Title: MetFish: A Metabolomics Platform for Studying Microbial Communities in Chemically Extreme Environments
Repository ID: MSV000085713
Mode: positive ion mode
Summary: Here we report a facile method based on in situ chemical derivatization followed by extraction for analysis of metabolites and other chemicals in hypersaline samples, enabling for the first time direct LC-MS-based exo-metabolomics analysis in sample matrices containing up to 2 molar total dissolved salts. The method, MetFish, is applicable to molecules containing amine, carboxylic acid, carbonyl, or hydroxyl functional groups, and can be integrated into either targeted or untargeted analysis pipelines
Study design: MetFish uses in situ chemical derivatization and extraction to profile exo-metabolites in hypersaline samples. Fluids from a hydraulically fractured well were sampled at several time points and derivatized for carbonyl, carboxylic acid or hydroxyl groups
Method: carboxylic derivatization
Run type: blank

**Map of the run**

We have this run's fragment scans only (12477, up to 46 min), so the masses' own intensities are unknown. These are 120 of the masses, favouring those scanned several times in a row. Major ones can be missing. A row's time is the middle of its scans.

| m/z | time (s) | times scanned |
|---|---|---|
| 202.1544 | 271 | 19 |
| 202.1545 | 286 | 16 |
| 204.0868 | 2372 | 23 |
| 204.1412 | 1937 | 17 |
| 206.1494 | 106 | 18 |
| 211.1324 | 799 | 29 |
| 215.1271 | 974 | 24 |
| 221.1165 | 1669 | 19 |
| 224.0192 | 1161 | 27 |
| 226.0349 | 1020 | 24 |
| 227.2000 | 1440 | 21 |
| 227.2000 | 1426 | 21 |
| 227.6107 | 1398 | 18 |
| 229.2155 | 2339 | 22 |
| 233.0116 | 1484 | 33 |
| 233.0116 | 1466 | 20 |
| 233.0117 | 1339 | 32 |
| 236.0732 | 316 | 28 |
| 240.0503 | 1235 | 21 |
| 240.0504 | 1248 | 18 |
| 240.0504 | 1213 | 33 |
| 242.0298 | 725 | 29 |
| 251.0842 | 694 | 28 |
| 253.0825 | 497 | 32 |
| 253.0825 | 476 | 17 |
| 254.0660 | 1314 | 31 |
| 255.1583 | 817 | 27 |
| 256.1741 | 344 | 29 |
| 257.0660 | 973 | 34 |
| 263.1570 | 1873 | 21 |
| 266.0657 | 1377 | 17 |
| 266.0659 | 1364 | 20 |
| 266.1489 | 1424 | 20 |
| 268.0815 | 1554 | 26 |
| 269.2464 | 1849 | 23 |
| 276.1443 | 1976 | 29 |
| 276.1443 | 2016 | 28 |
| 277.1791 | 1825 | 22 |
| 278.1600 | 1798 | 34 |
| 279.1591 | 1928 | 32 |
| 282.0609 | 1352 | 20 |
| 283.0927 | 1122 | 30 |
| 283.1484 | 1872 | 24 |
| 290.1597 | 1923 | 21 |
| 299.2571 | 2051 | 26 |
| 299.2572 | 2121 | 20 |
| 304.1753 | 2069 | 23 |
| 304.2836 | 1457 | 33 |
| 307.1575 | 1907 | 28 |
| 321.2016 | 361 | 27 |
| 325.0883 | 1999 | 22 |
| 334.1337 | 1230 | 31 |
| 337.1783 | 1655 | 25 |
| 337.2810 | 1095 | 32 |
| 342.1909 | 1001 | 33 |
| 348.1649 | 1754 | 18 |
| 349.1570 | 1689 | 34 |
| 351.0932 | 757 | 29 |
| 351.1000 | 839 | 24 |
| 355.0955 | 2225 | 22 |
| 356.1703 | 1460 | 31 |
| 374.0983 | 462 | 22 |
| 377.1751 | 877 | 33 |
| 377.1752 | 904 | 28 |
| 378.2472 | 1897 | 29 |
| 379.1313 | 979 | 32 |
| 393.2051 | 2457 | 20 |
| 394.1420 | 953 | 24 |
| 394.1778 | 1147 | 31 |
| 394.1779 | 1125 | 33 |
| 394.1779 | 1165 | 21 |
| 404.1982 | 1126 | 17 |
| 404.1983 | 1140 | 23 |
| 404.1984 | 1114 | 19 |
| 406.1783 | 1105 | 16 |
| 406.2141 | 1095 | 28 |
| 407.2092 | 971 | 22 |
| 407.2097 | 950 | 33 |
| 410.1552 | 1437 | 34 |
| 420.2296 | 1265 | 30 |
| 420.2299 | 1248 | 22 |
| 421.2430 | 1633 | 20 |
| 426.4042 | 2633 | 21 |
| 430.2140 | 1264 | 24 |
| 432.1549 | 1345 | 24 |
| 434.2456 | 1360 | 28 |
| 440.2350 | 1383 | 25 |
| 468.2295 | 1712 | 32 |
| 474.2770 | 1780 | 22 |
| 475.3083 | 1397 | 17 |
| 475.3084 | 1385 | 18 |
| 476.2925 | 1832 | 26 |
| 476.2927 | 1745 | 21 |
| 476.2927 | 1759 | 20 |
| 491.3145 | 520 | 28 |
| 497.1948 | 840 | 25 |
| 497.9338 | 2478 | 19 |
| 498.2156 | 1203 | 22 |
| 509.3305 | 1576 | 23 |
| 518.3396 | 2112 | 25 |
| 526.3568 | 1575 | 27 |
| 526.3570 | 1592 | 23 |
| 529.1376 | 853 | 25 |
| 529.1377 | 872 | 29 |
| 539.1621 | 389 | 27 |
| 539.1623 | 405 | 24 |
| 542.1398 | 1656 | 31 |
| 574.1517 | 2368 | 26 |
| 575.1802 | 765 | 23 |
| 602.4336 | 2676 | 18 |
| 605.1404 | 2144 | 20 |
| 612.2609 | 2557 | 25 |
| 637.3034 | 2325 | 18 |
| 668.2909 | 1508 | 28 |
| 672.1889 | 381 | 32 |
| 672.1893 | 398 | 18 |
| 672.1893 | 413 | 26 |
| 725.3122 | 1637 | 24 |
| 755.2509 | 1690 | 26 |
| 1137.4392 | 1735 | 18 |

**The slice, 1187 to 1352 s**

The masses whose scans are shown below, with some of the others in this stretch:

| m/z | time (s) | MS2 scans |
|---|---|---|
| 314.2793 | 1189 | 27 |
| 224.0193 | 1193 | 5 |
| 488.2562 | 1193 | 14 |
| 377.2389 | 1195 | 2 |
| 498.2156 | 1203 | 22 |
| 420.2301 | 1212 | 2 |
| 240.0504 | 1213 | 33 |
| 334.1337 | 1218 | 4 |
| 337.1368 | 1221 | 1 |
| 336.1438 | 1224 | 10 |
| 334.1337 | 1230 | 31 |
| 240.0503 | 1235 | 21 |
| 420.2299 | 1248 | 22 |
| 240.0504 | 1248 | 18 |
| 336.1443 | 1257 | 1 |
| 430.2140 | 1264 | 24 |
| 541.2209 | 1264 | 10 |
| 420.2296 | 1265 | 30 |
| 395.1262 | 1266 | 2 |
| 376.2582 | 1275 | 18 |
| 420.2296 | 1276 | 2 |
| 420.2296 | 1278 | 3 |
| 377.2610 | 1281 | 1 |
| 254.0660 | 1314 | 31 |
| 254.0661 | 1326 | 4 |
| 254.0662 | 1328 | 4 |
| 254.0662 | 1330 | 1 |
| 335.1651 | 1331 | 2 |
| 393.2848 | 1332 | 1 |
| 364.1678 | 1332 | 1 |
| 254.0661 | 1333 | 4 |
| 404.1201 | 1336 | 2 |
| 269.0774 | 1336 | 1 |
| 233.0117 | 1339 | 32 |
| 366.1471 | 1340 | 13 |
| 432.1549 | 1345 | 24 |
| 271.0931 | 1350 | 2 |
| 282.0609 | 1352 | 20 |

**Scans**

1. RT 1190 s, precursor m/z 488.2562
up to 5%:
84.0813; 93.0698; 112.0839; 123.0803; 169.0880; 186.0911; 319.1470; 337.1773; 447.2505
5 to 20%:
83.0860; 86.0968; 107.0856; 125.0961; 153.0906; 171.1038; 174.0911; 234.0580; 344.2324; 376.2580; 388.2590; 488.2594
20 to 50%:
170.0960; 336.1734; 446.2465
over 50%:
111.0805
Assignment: Best ion formula, uncertain: C26H38N3O4S+.
Peaks: 83.0860 = C6H11+; 84.0813 = C5H10N+; 86.0968 = C5H12N+; 93.0698 = C7H9+; 107.0856 = C8H11+; 111.0805 = C7H11O+; 125.0961 = C8H13O+; 153.0906 = C9H13O2+; 170.0960 = C12H12N+; 174.0911 = C11H12NO+; 186.0911 = C12H12NO+; 234.0580 = C12H12NO2S+; 319.1470 = C17H23N2O2S+ loss of C9H15NO2; 344.2324 = C20H30N3O2+ loss of C6H8O2S; 376.2580 = C21H34N3O3+ loss of C5H4OS; 388.2590 = C22H34N3O3+ loss of C4H4OS; 446.2465 = C24H36N3O3S+ loss of C2H2O; 488.2594 = C26H38N3O4S+ precursor

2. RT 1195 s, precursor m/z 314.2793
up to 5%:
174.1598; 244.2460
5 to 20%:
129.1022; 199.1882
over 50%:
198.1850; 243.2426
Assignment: Tentative formulas, best first: C17H36N3O2+, score 0.80. The first would be C17H35N3O2 as [M+H]+. If C17H36N3O2+: assigned ions: 243.2426 C14H31N2O+, 198.1850 C12H24NO+, 129.1022 C6H13N2O+.

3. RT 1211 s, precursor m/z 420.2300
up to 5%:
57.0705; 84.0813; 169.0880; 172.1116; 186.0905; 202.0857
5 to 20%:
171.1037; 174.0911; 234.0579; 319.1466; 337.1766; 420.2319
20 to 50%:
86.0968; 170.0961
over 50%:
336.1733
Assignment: Likely formula C22H33N3O3S ([M+H]+, ion C22H34N3O3S+).
Ranked candidates for C22H33N3O3S [M+H]+: CC(C)CC(=O)NCCCCCNS(=O)(=O)c1cccc2c(N(C)C)cccc12 (in silico), p=20%; not listed, p=80%
Peaks: 57.0705 = C4H9+; 86.0968 = C5H12N+; 170.0961 = C12H12N+; 174.0911 = C11H12NO+; 234.0579 = C12H12NO2S+ loss of C10H22N2O; 319.1466 = C17H23N2O2S+ loss of C5H11NO; 336.1733 = C17H26N3O2S+ loss of C5H8O; 420.2319 = C22H34N3O3S+ precursor

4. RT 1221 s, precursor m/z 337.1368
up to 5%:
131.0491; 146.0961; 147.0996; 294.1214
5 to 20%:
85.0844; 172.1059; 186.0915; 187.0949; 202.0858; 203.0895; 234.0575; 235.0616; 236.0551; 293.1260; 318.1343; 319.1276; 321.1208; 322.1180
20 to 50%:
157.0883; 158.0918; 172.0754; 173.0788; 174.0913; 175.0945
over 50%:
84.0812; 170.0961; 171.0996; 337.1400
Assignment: Losses from the precursor: H2O to 319.1276. Low-mass fragments fit 170.0961 C12H12N+, 158.0918 C6H12N3O2+, 146.0961 C10H12N+, 84.0812 C5H10N+.

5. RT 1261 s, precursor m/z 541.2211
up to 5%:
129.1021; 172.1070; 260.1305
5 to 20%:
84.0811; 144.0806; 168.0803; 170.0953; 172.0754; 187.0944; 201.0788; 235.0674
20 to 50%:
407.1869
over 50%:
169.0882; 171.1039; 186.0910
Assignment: Low-mass fragments fit 144.0806 C10H10N+, 84.0811 C5H10N+.

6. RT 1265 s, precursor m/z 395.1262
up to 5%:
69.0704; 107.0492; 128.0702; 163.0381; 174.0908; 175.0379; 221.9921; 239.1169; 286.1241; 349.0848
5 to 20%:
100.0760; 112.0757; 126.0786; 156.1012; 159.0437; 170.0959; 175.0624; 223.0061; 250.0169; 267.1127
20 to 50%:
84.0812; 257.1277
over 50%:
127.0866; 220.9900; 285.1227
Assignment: Best ion formula, uncertain: C18H23N2O6S+.
Peaks: 69.0704 = C5H9+; 84.0812 = C5H10N+; 100.0760 = C5H10NO+; 107.0492 = C7H7O+; 112.0757 = C6H10NO+; 127.0866 = C6H11N2O+; 128.0702 = C6H10NO2+; 156.1012 = C8H14NO2+; 159.0437 = C10H7O2+; 163.0381 = C9H7O3+; 170.0959 = C12H12N+; 174.0908 = C11H12NO+; 175.0379 = C10H7O3+; 223.0061 = C10H7O4S+ loss of C8H16N2O2; 239.1169 = C15H15N2O+ loss of C3H8O5S; 250.0169 = C11H8NO4S+ loss of C7H15NO2; 257.1277 = C15H17N2O2+ loss of C3H6O4S; 267.1127 = C16H15N2O2+; 285.1227 = C16H17N2O3+ loss of C2H6O3S; 349.0848 = C16H17N2O5S+ loss of C2H6O

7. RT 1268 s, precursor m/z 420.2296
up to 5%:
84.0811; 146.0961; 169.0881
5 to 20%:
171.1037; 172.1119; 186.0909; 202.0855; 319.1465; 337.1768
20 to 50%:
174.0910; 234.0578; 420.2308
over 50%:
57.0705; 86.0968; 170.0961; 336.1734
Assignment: Likely formula C22H33N3O3S ([M+H]+, ion C22H34N3O3S+).
Ranked candidates for C22H33N3O3S [M+H]+: CC(C)CC(=O)NCCCCCNS(=O)(=O)c1cccc2c(N(C)C)cccc12 (in silico), p=20%; not listed, p=80%
Peaks: 57.0705 = C4H9+; 84.0811 = C5H10N+; 86.0968 = C5H12N+; 170.0961 = C12H12N+; 171.1037 = C12H13N+•; 172.1119 = C12H14N+; 174.0910 = C11H12NO+; 186.0909 = C12H12NO+; 202.0855 = C12H12NO2+; 234.0578 = C12H12NO2S+ loss of C10H22N2O; 319.1465 = C17H23N2O2S+ loss of C5H11NO; 336.1734 = C17H26N3O2S+ loss of C5H8O; 420.2308 = C22H34N3O3S+ precursor

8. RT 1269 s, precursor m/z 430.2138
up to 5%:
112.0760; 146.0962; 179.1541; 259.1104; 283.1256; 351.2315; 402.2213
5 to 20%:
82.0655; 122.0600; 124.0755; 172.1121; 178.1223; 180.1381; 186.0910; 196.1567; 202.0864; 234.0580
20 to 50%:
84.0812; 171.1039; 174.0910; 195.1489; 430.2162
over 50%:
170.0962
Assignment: Best ion formula, uncertain: C23H32N3O3S+.
Peaks: 82.0655 = C5H8N+; 84.0812 = C5H10N+; 112.0760 = C6H10NO+; 122.0600 = C7H8NO+; 124.0755 = C7H10NO+; 146.0962 = C10H12N+; 170.0962 = C12H12N+; 171.1039 = C12H13N+•; 172.1121 = C12H14N+; 174.0910 = C11H12NO+; 178.1223 = C11H16NO+; 180.1381 = C11H18NO+; 186.0910 = C12H12NO+; 195.1489 = C11H19N2O+; 202.0864 = C12H12NO2+; 234.0580 = C12H12NO2S+ loss of C11H20N2O; 259.1104 = C11H19N2O3S+ loss of C12H13N; 283.1256 = C17H19N2S+ loss of C6H13NO3; 402.2213 = C22H32N3O2S+ loss of CO; 430.2162 = C23H32N3O3S+ precursor

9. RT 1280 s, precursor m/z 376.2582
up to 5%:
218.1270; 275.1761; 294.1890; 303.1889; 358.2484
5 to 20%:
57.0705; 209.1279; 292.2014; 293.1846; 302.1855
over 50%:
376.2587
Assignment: The ion is C21H34N3O3+.
Peaks: 57.0705 = C4H9+; 209.1279 = C11H17N2O2+ loss of C10H17NO; 275.1761 = C16H23N2O2+ loss of C5H11NO; 292.2014 = C16H26N3O2+ loss of C5H8O; 293.1846 = C16H25N2O3+ loss of C5H9N; 302.1855 = C17H24N3O2+ loss of C4H10O; 358.2484 = C21H32N3O2+ loss of H2O; 376.2587 = C21H34N3O3+ precursor

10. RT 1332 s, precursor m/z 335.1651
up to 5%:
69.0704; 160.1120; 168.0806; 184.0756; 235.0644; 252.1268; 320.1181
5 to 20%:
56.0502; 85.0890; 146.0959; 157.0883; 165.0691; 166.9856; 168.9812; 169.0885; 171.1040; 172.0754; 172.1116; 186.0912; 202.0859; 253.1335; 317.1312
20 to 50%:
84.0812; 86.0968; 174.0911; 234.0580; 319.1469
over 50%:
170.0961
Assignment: Low-mass fragments fit 86.0968 C5H12N+, 84.0812 C5H10N+.

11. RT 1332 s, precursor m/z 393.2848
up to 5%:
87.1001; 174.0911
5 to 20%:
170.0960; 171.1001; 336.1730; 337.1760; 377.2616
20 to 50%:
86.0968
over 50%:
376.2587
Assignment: Best ion formula, uncertain: C21H37N4O3+. Another ion of the same compound would help confirm this.
Peaks: 86.0968 = C5H12N+; 170.0960 = C12H12N+; 174.0911 = C11H12NO+; 376.2587 = C21H34N3O3+ loss of NH3

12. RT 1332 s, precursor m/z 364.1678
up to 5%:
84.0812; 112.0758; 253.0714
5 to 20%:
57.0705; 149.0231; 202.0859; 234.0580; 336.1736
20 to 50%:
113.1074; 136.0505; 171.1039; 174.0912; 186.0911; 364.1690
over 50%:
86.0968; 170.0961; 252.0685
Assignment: Tentatively CN(C)c1cccc2c(S(=O)(=O)NCCCCCC(N)=O)cccc12 or a related isomer (C18H25N3O3S, [M+H]+).
Peaks: 57.0705 = C4H9+; 84.0812 = C5H10N+; 86.0968 = C5H12N+; 112.0758 = C6H10NO+; 113.1074 = C6H13N2+; 136.0505 = C6H6N3O+; 149.0231 = C8H5O3+; 170.0961 = C12H12N+ loss of C6H14N2O3S; 171.1039 = C12H13N+•; 174.0912 = C11H12NO+ loss of C7H14N2O2S; 186.0911 = C12H12NO+ loss of C6H14N2O2S; 202.0859 = C12H12NO2+ loss of C6H14N2OS; 234.0580 = C12H12NO2S+ loss of C6H14N2O; 252.0685 = C12H14NO3S+ loss of C6H12N2; 336.1736 = C17H26N3O2S+ loss of CO; 364.1690 = C18H26N3O3S+ precursor

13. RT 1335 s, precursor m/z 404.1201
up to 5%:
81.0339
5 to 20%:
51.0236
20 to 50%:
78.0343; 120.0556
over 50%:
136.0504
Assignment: Low-mass fragments fit 120.0556 C6H6N3+, 78.0343 C5H4N+, 51.0236 C4H3+. Tentative formulas, best first: C20H19N3NaO5+, score 0.24.

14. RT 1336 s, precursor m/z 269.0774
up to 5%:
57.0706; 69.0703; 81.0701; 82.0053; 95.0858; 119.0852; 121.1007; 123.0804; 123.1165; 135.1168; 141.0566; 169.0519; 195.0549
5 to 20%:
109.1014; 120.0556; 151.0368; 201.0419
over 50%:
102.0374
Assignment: Low-mass fragments fit 120.0556 C6H6N3+, 109.1014 C8H13+.

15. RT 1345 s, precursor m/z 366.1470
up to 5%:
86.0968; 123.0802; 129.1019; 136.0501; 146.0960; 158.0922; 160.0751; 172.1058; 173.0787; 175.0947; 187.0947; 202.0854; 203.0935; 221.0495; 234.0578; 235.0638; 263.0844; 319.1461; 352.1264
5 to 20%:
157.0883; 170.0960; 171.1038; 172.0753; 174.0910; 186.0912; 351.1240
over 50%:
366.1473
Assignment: Likely formula C17H23N3O4S ([M+H]+, ion C17H24N3O4S+).
Peaks: 86.0968 = C5H12N+; 123.0802 = C8H11O+; 129.1019 = C6H13N2O+; 136.0501 = C6H6N3O+; 146.0960 = C10H12N+; 157.0883 = C11H11N+•; 160.0751 = C10H10NO+; 170.0960 = C12H12N+ loss of C5H12N2O4S; 171.1038 = C12H13N+•; 172.0753 = C11H10NO+ loss of C6H14N2O3S; 174.0910 = C11H12NO+ loss of C6H12N2O3S; 186.0912 = C12H12NO+ loss of C5H12N2O3S; 202.0854 = C12H12NO2+ loss of C5H12N2O2S; 203.0935 = C12H13NO2+•; 234.0578 = C12H12NO2S+ loss of C5H12N2O2; 263.0844 = C13H15N2O2S+ loss of C4H9NO2; 351.1240 = C16H21N3O4S+•; 366.1473 = C17H24N3O4S+ precursor

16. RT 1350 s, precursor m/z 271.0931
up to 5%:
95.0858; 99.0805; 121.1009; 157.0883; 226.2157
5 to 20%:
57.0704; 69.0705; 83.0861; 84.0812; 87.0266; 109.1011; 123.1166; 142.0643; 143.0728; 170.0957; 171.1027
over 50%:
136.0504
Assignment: The ion is C12H11N6O2+. Another ion of the same compound would help confirm this.
Peaks: 136.0504 = C6H6N3O+ loss of C6H5N3O

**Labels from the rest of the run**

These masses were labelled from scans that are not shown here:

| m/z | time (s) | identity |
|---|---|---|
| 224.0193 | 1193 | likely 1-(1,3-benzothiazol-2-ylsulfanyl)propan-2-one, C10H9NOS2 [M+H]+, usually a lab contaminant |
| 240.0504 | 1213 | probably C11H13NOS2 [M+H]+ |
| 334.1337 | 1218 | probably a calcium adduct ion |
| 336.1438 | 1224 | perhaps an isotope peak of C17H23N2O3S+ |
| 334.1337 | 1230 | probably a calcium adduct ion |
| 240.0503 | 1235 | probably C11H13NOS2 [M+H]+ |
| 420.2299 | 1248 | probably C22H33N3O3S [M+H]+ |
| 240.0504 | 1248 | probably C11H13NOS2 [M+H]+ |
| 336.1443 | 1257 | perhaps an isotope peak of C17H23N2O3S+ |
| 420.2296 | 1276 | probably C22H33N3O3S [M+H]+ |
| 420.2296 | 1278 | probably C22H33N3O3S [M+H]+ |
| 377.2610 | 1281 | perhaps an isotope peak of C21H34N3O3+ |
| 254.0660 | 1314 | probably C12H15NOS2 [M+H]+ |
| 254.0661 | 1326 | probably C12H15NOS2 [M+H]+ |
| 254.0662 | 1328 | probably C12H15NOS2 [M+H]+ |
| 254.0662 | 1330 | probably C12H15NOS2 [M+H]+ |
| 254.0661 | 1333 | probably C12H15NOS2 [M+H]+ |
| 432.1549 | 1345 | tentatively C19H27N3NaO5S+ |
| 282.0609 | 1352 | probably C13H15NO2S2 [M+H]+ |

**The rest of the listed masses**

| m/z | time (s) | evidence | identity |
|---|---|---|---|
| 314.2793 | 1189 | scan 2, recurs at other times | unassigned (perhaps background, or a peak's tail) |
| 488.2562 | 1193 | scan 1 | tentatively C26H38N3O4S+ |
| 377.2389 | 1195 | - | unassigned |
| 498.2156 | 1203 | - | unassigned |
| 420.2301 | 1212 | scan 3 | probably C22H33N3O3S [M+H]+ |
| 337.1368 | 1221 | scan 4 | unassigned |
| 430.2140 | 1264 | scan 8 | tentatively C23H32N3O3S+ |
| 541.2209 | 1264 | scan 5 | unassigned |
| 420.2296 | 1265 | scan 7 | probably C22H33N3O3S [M+H]+ |
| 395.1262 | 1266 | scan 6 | tentatively C18H23N2O6S+ |
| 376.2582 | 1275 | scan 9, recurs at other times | C21H34N3O3+ (perhaps background, or a peak's tail) |
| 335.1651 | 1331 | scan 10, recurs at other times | unassigned (perhaps background, or a peak's tail) |
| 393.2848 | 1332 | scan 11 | tentatively C21H37N4O3+ |
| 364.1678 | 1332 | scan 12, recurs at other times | tentatively CN(C)c1cccc2c(S(=O)(=O)NCCCCCC(N)=O)cccc12 or an isomer, C18H25N3O3S [M+H]+ (perhaps background, or a peak's tail) |
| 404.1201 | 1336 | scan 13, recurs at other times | unassigned (perhaps background, or a peak's tail) |
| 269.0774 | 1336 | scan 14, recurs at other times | unassigned (perhaps background, or a peak's tail) |
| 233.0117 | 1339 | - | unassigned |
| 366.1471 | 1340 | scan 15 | probably C17H23N3O4S [M+H]+ |
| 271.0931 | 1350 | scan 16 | probably C12H11N6O2+ |